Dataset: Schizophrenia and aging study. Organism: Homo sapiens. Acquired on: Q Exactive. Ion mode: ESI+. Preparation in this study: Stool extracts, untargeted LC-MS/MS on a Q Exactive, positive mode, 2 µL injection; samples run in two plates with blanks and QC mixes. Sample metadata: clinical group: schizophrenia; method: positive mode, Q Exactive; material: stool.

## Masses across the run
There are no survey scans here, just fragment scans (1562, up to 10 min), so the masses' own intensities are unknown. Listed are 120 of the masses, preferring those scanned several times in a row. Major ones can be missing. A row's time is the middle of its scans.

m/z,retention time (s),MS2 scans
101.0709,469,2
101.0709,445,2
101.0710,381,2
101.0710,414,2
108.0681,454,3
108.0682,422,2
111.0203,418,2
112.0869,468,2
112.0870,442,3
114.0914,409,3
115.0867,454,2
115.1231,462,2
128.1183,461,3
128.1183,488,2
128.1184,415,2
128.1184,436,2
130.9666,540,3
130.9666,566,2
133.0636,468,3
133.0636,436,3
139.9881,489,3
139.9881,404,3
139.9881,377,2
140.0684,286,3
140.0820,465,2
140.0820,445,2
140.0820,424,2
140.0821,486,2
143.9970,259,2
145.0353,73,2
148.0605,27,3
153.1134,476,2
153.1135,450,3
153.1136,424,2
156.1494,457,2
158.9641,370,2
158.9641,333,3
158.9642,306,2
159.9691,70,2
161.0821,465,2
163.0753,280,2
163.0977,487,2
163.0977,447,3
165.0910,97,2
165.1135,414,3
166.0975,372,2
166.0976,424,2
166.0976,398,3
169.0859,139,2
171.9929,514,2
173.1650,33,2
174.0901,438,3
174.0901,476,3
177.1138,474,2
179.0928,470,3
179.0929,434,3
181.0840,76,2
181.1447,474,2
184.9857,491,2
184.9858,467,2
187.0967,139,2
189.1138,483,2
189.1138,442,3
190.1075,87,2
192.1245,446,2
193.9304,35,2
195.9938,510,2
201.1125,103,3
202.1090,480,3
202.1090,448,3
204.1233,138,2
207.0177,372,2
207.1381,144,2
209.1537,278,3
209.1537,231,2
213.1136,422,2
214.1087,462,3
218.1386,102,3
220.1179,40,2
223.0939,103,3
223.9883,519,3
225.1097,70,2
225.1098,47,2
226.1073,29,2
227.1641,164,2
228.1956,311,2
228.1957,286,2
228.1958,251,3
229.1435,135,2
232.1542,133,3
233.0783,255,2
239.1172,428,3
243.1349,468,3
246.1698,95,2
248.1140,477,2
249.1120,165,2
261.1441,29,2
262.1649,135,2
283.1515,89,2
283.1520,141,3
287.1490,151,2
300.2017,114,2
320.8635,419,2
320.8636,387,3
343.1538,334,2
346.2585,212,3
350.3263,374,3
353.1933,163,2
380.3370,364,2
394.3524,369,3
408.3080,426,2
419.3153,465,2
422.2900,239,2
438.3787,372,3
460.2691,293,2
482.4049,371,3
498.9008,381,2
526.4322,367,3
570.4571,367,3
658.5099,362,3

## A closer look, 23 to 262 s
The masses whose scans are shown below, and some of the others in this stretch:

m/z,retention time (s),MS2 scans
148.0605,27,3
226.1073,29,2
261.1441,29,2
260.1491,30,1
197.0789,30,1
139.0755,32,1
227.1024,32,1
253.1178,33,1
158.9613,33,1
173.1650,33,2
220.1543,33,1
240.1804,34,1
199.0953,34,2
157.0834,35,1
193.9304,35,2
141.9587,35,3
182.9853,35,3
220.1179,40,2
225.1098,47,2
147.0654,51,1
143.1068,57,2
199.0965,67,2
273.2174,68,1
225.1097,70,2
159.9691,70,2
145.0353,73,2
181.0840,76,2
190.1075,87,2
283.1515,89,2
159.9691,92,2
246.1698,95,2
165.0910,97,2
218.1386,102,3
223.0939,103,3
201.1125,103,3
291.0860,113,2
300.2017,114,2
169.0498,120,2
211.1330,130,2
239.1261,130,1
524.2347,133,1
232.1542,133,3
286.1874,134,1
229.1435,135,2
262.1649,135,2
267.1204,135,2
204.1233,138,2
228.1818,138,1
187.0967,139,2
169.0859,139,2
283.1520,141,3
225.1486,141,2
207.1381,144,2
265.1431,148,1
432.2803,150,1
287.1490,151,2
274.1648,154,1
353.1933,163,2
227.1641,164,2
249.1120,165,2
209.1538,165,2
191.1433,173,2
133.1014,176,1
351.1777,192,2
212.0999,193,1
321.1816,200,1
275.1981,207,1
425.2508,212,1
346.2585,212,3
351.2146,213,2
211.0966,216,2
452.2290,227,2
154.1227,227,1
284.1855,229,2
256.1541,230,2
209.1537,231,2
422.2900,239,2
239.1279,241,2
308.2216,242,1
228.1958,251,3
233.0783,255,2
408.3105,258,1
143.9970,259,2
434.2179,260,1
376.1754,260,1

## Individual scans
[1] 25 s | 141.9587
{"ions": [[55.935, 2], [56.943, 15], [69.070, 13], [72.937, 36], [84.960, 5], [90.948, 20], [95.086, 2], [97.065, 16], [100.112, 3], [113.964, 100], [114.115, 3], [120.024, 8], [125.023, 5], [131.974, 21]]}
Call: Reads as inorganic or metal-containing ion.

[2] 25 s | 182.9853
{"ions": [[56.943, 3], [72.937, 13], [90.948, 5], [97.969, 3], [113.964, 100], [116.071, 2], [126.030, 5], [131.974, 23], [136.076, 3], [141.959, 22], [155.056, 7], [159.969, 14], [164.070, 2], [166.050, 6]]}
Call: Reads as inorganic or metal-containing ion.

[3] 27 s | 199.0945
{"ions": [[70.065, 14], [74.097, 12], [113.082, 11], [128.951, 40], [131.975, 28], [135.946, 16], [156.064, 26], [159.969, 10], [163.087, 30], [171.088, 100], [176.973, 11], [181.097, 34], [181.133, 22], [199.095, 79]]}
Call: Low-mass fragments fit 171.088 C6H11N4O2+, 113.082 C4H9N4+, 70.065 C4H8N+. No formula scored well. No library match.

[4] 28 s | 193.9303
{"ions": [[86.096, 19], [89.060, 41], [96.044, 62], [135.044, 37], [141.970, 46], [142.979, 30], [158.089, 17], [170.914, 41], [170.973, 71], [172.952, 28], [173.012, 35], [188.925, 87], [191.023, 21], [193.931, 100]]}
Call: Reads as inorganic or metal-containing ion.

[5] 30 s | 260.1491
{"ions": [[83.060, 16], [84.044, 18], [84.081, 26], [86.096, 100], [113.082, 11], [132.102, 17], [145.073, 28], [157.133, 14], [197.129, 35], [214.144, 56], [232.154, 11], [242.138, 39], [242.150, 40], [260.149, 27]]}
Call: Tentative composition C12H22NO5+.
Assigned peaks: 84.044 C4H6NO+; 84.081 C5H10N+; 86.096 C5H12N+; 132.102 C6H14NO2+; 214.144 C11H20NO3+; 232.154 C11H22NO4+; 242.138 C12H20NO4+; 260.149 C12H22NO5+ (precursor)

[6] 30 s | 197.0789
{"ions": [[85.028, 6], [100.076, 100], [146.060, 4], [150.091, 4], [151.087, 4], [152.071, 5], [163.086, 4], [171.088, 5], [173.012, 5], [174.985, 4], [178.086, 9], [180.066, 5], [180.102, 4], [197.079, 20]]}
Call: Tentative composition C8H14NaO4+. This ion alone may not settle the call. Some main peaks are unassigned, so the spectrum may be mixed.

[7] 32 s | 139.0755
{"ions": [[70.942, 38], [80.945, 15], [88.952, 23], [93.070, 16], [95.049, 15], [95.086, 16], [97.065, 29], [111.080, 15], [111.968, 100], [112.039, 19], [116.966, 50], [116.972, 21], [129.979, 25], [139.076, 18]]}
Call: Tentative composition C8H11O2+. This ion alone may not settle the call. Some main peaks are unassigned, so the spectrum may be mixed.

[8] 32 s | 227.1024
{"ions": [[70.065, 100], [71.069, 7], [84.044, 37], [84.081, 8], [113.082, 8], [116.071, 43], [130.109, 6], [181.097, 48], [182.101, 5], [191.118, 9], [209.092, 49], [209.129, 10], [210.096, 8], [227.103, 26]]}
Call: Likely Cyclo(Pro-Glu), O=C(O)CCC1NC(=O)C2CCCN2C1=O or a close isomer (C10H14N2O4, [M+H]+).
Assigned peaks: 70.065 C4H8N+; 84.044 C4H6NO+; 84.081 C5H10N+; 116.071 C5H10NO2+; 181.097 C9H13N2O2+; 209.092 C10H13N2O3+; 227.103 C10H15N2O4+ (precursor)

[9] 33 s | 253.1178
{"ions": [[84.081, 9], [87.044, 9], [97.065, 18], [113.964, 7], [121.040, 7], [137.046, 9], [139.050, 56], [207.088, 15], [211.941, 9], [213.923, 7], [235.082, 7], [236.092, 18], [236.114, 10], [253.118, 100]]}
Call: C12H17N2O4+; most likely C12H16N2O4 as [M+H]+. No structure assigned.
Assigned peaks: 84.081 C5H10N+; 87.044 C4H7O2+; 97.065 C6H9O+; 121.040 C6H5N2O+; 137.046 C7H7NO2+•; 139.050 C6H7N2O2+; 236.092 C12H14NO4+; 253.118 C12H17N2O4+ (precursor)

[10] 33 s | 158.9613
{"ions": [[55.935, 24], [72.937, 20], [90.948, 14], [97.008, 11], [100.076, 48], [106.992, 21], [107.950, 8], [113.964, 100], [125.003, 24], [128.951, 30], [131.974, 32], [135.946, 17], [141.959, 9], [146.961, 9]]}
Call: Reads as salt cluster ion.

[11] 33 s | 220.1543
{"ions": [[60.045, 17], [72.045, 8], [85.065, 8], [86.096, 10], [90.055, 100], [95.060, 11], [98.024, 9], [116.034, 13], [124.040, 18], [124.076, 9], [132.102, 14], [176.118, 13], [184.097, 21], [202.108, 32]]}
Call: C10H22NO4+; most likely C10H21NO4 as [M+H]+. No structure assigned.
Assigned peaks: 60.045 C2H6NO+; 72.045 C3H6NO+; 85.065 C5H9O+; 86.096 C5H12N+; 90.055 C3H8NO2+; 98.024 C4H4NO2+; 116.034 C4H6NO3+; 124.076 C7H10NO+; 132.102 C6H14NO2+

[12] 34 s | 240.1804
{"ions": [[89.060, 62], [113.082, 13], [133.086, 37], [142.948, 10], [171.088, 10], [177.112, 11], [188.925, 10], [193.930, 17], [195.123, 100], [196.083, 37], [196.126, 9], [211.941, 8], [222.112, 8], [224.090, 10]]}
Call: Tentatively 3,6,9,12-Tetraoxatetradecan-1-ol, CCOCCOCCOCCOCCO (C10H22O5, [M+NH4]+). This scan alone may not settle the call.
Assigned peaks: 89.060 C4H9O2+; 177.112 C8H17O4+; 195.123 C8H19O5+
Chance of each structure for C10H22O5 [M+NH4]+: 3,6,9,12-Tetraoxatetradecan-1-ol, CCOCCOCCOCCOCCO (0.55); other (0.45)

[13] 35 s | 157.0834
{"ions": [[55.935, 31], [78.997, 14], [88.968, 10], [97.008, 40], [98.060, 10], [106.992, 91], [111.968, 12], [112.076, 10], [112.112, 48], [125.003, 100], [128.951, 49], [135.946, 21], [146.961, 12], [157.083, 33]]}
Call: Tentative composition C6H14NaO3+. The call may need more than this one scan. Some main peaks are unassigned, so the spectrum may be mixed.

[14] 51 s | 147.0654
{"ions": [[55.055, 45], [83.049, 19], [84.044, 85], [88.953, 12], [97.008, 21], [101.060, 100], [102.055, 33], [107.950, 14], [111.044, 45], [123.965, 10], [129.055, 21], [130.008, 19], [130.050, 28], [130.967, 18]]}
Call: Tentative composition C6H11O4+. This ion alone may not settle the call. Some main peaks are unassigned, so the spectrum may be mixed.

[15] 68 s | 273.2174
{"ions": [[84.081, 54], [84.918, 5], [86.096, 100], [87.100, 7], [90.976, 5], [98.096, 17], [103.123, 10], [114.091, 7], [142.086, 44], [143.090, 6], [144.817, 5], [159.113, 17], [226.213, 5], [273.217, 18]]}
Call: C14H29N2O3+; most likely C14H28N2O3 as [M+H]+. No structure assigned.
Assigned peaks: 84.081 C5H10N+; 86.096 C5H12N+; 98.096 C6H12N+; 103.123 C5H15N2+; 114.091 C6H12NO+; 142.086 C7H12NO2+; 159.113 C7H15N2O2+; 273.217 C14H29N2O3+ (precursor)

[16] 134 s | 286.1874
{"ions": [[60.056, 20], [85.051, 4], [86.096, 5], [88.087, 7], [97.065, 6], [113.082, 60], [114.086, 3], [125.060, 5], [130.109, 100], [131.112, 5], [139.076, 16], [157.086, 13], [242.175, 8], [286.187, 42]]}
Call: Formula candidates: C12H24N5O3+ 0.51. Top candidate: [M+H]+ of C12H23N5O3. Assuming C12H24N5O3+: fragments: 157.086 C8H13O3+, 139.076 C8H11O2+, 125.060 C7H9O2+, 113.082 C4H9N4+, 97.065 C6H9O+, 88.087 C3H10N3+, 86.096 C5H12N+. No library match.

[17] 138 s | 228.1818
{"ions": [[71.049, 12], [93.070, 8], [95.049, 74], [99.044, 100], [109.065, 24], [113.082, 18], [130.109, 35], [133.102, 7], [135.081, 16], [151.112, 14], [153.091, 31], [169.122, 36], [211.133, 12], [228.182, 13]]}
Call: Low-mass fragments fit 169.122 C10H17O2+, 113.082 C4H9N4+. No formula scored well. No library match.

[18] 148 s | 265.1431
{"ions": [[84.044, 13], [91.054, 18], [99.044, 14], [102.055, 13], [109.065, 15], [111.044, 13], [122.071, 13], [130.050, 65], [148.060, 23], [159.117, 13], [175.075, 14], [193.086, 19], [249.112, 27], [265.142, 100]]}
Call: Low-mass fragments fit 159.117 C12H15+, 122.071 C6H8N3+, 111.044 C6H7O2+, 109.065 C7H9O+, 102.055 C4H8NO2+, 99.044 C5H7O2+, 91.054 C7H7+, 84.044 C4H6NO+. No formula scored well. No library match.

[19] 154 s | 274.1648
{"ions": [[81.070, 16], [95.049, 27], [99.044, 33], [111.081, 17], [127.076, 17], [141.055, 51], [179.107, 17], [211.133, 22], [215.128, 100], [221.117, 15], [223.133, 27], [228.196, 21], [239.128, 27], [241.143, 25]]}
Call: C13H24NO5+; most likely C13H20O5 as [M+NH4]+. No structure assigned.
Assigned peaks: 81.070 C6H9+; 95.049 C6H7O+; 99.044 C5H7O2+; 111.081 C7H11O+; 127.076 C7H11O2+; 141.055 C7H9O3+; 179.107 C11H15O2+; 211.133 C12H19O3+; 215.128 C11H19O4+; 221.117 C13H17O3+; 239.128 C13H19O4+

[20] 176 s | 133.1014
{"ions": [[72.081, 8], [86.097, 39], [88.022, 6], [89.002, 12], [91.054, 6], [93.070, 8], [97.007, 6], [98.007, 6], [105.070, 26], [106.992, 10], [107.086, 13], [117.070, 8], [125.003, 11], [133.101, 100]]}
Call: Precursor loses C2H4 to 105.070, C3H6 to 91.054. Low-mass fragments fit 117.070 C9H9+, 107.086 C8H11+, 105.070 C8H9+, 93.070 C7H9+, 91.054 C7H7+. No formula scored well. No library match.

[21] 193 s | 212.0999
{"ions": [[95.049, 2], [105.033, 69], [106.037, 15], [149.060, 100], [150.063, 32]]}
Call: Likely 2-(2-Hydroxyethoxy)ethyl benzoate, O=C(OCCOCCO)c1ccccc1 (C11H14O4, [M+H]+). The selected precursor is its M+1 isotope peak.

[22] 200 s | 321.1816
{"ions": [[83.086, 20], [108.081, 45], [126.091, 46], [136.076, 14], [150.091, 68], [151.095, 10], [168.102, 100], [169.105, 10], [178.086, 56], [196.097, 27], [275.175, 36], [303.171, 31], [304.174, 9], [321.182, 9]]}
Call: C17H25N2O4+; most likely C17H24N2O4 as [M+H]+. No structure assigned.
Assigned peaks: 83.086 C6H11+; 108.081 C7H10N+; 126.091 C7H12NO+; 136.076 C8H10NO+; 150.091 C9H12NO+; 168.102 C9H14NO2+; 178.086 C10H12NO2+; 196.097 C10H14NO3+; 275.175 C16H23N2O2+; 303.171 C17H23N2O3+; 321.182 C17H25N2O4+ (precursor)

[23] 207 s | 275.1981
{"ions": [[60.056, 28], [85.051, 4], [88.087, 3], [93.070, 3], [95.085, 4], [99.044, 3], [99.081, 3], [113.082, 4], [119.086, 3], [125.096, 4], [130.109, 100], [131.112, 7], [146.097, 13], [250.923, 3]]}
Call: No formula scored well. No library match.

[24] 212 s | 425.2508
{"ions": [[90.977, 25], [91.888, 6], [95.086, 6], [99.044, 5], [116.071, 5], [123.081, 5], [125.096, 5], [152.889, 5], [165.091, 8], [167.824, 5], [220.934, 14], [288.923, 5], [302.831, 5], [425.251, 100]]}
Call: Low-mass fragments fit 165.091 C10H13O2+, 125.096 C8H13O+, 123.081 C8H11O+, 116.071 C5H10NO2+, 99.044 C5H7O2+, 95.086 C7H11+. No formula scored well. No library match.

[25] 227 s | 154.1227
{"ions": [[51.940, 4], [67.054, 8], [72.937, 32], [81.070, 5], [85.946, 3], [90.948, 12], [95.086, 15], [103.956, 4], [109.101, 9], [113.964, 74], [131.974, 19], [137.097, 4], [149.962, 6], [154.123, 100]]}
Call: Reads as inorganic or metal-containing ion.

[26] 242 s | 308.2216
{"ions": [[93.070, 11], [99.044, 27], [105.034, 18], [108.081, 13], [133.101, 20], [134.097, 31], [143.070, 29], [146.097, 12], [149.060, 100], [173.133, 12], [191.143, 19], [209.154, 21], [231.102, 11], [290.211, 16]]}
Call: Composition C18H30NO3+; not identified further. This scan alone may not settle the call.
Assigned peaks: 93.070 C7H9+; 99.044 C5H7O2+; 105.034 C7H5O+; 108.081 C7H10N+; 133.101 C10H13+; 134.097 C9H12N+; 143.070 C7H11O3+; 146.097 C10H12N+; 149.060 C9H9O2+; 173.133 C13H17+; 191.143 C13H19O+; 209.154 C13H21O2+; 290.211 C18H28NO2+

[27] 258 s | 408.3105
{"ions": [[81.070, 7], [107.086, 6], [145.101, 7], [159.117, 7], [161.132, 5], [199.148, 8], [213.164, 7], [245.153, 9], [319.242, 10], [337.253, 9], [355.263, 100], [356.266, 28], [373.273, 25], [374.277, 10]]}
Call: [M+NH4]+ of C24H38O4; a weak lead is 7alpha-hydroxy-3-oxo-5beta-cholan-24-oate, CC(CCC(=O)O)C1CCC2C3C(O)CC4CC(=O)CCC4(C)C3CCC12C or something close to it. Likely class: Steroids and steroid derivatives.
Assigned peaks: 81.070 C6H9+; 107.086 C8H11+; 145.101 C11H13+; 159.117 C12H15+; 161.132 C12H17+; 199.148 C15H19+; 213.164 C16H21+; 319.242 C24H31+; 337.253 C24H33O+; 355.263 C24H35O2+; 373.273 C24H37O3+

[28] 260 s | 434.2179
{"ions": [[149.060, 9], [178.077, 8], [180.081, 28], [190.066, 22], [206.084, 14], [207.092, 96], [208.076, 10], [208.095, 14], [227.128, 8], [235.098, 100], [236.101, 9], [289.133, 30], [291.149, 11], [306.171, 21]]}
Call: Composition C24H28N5O3+; not identified further.
Assigned peaks: 149.060 C9H9O2+; 180.081 C13H10N+; 190.066 C14H8N+; 206.084 C14H10N2+•; 207.092 C14H11N2+; 208.076 C14H10NO+; 235.098 C14H11N4+; 289.133 C19H17N2O+; 291.149 C19H19N2O+; 306.171 C18H20N5+

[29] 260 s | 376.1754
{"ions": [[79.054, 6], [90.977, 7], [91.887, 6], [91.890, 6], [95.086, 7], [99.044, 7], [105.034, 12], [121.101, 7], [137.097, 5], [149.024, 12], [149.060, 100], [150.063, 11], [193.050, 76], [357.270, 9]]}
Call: [M+NH4]+ of C20H22O6; a weak lead is Triethylene glycol dibenzoate, O=C(OCCOCCOCCOC(=O)c1ccccc1)c1ccccc1 or something close to it.
Assigned peaks: 79.054 C6H7+; 95.086 C7H11+; 99.044 C5H7O2+; 105.034 C7H5O+; 121.101 C9H13+; 137.097 C9H13O+; 149.024 C8H5O3+; 149.060 C9H9O2+; 193.050 C10H9O4+
Chance of each structure for C20H22O6 [M+NH4]+: Triethylene glycol dibenzoate, O=C(OCCOCCOCCOC(=O)c1ccccc1)c1ccccc1 (0.36); other (0.64)

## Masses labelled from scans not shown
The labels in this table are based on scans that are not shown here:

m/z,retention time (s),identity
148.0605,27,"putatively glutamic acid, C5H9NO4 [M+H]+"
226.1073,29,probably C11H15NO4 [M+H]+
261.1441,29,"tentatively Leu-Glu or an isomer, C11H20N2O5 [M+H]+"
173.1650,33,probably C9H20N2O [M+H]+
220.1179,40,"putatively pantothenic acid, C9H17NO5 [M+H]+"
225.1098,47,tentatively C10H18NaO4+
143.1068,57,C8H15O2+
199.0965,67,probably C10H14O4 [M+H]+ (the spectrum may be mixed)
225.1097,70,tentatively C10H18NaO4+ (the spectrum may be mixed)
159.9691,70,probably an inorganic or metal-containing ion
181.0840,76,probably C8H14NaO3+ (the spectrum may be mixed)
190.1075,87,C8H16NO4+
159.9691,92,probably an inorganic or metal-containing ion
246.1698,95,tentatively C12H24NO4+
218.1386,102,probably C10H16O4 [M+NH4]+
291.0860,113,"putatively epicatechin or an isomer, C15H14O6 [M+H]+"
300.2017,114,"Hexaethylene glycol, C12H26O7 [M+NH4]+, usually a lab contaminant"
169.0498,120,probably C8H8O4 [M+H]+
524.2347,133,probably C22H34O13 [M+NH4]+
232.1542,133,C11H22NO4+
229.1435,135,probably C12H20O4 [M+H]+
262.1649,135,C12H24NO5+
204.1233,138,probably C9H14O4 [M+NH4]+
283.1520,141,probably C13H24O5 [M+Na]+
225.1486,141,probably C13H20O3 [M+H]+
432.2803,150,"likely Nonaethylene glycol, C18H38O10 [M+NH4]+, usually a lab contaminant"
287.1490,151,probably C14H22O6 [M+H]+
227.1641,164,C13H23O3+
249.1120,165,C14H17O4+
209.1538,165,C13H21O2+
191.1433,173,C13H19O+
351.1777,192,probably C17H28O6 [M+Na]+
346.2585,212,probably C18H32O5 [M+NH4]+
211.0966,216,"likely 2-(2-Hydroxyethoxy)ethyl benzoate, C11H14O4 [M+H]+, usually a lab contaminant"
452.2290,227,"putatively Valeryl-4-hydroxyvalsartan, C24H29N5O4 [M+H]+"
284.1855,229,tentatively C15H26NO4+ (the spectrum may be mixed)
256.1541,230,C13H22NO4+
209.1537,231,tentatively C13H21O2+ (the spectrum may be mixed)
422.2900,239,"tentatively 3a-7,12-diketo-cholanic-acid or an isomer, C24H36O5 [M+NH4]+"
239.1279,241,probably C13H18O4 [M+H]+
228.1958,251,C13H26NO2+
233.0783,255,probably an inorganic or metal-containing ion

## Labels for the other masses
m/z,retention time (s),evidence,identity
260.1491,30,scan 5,tentatively C12H22NO5+
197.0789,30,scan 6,tentatively C8H14NaO4+ (the spectrum may be mixed)
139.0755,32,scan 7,tentatively C8H11O2+ (the spectrum may be mixed)
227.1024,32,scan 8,"likely Cyclo(Pro-Glu) or an isomer, C10H14N2O4 [M+H]+"
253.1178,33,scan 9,probably C12H16N2O4 [M+H]+
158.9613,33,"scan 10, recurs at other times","probably a salt cluster ion (perhaps background, or a peak's tail)"
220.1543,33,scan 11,probably C10H21NO4 [M+H]+
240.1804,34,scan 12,"tentatively 3,6,9,12-Tetraoxatetradecan-1-ol, C10H22O5 [M+NH4]+, usually a lab contaminant"
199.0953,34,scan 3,unassigned
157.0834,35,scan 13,tentatively C6H14NaO3+ (the spectrum may be mixed)
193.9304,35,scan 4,probably an inorganic or metal-containing ion
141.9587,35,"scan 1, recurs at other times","probably an inorganic or metal-containing ion (perhaps background, or a peak's tail)"
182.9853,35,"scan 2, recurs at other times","probably an inorganic or metal-containing ion (perhaps background, or a peak's tail)"
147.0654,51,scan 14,tentatively C6H11O4+ (the spectrum may be mixed)
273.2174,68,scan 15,probably C14H28N2O3 [M+H]+
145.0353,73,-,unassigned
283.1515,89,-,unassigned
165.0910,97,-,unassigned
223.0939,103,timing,probably [M+Na]+ of the molecule that gives 218.1386 (C10H16O4)
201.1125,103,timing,probably [M+H]+ of the molecule that gives 218.1386 (C10H16O4)
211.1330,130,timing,probably [M+H-H2O]+ of the molecule that gives 229.1435 (C12H20O4)
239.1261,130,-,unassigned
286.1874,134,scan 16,unassigned
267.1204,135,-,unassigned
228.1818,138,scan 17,unassigned
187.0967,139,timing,probably [M+H]+ of the molecule that gives 204.1233 (C9H14O4)
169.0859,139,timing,probably [M+H-H2O]+ of the molecule that gives 204.1233 (C9H14O4)
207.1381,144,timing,probably [M+H-H2O]+ of the molecule that gives 225.1486 (C13H20O3)
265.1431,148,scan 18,unassigned
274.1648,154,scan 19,probably C13H20O5 [M+NH4]+
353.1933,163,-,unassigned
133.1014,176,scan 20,unassigned
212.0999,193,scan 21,perhaps an isotope peak of C11H15O4+
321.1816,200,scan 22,probably C17H24N2O4 [M+H]+
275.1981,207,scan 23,unassigned
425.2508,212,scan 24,unassigned
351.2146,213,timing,probably [M+Na]+ of the molecule that gives 346.2585 (C18H32O5)
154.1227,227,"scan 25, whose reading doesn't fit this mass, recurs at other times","unassigned (perhaps background, or a peak's tail)"
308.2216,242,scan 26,probably C18H30NO3+
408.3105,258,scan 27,"tentatively 7alpha-hydroxy-3-oxo-5beta-cholan-24-oate or an isomer, C24H38O4 [M+NH4]+"
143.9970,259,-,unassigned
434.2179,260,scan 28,C24H28N5O3+
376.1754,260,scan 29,"tentatively Triethylene glycol dibenzoate or an isomer, C20H22O6 [M+NH4]+, usually a lab contaminant"

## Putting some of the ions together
- At 102 s, 3 masses probably come from one molecule, C10H16O4: 218.1386 [M+NH4]+, 201.1125 [M+H]+ and 223.0939 [M+Na]+.
- At 135 s, 2 masses probably come from one molecule, C12H20O4: 229.1435 [M+H]+ and 211.1330 [M+H-H2O]+.
- At 138 s, 3 masses probably come from one molecule, C9H14O4: 204.1233 [M+NH4]+, 187.0967 [M+H]+ and 169.0859 [M+H-H2O]+.
- At 141 s, 2 masses probably come from one molecule, C13H20O3: 225.1486 [M+H]+ and 207.1381 [M+H-H2O]+.
- At 212 s, 2 masses probably come from one molecule, C18H32O5: 346.2585 [M+NH4]+ and 351.2146 [M+Na]+.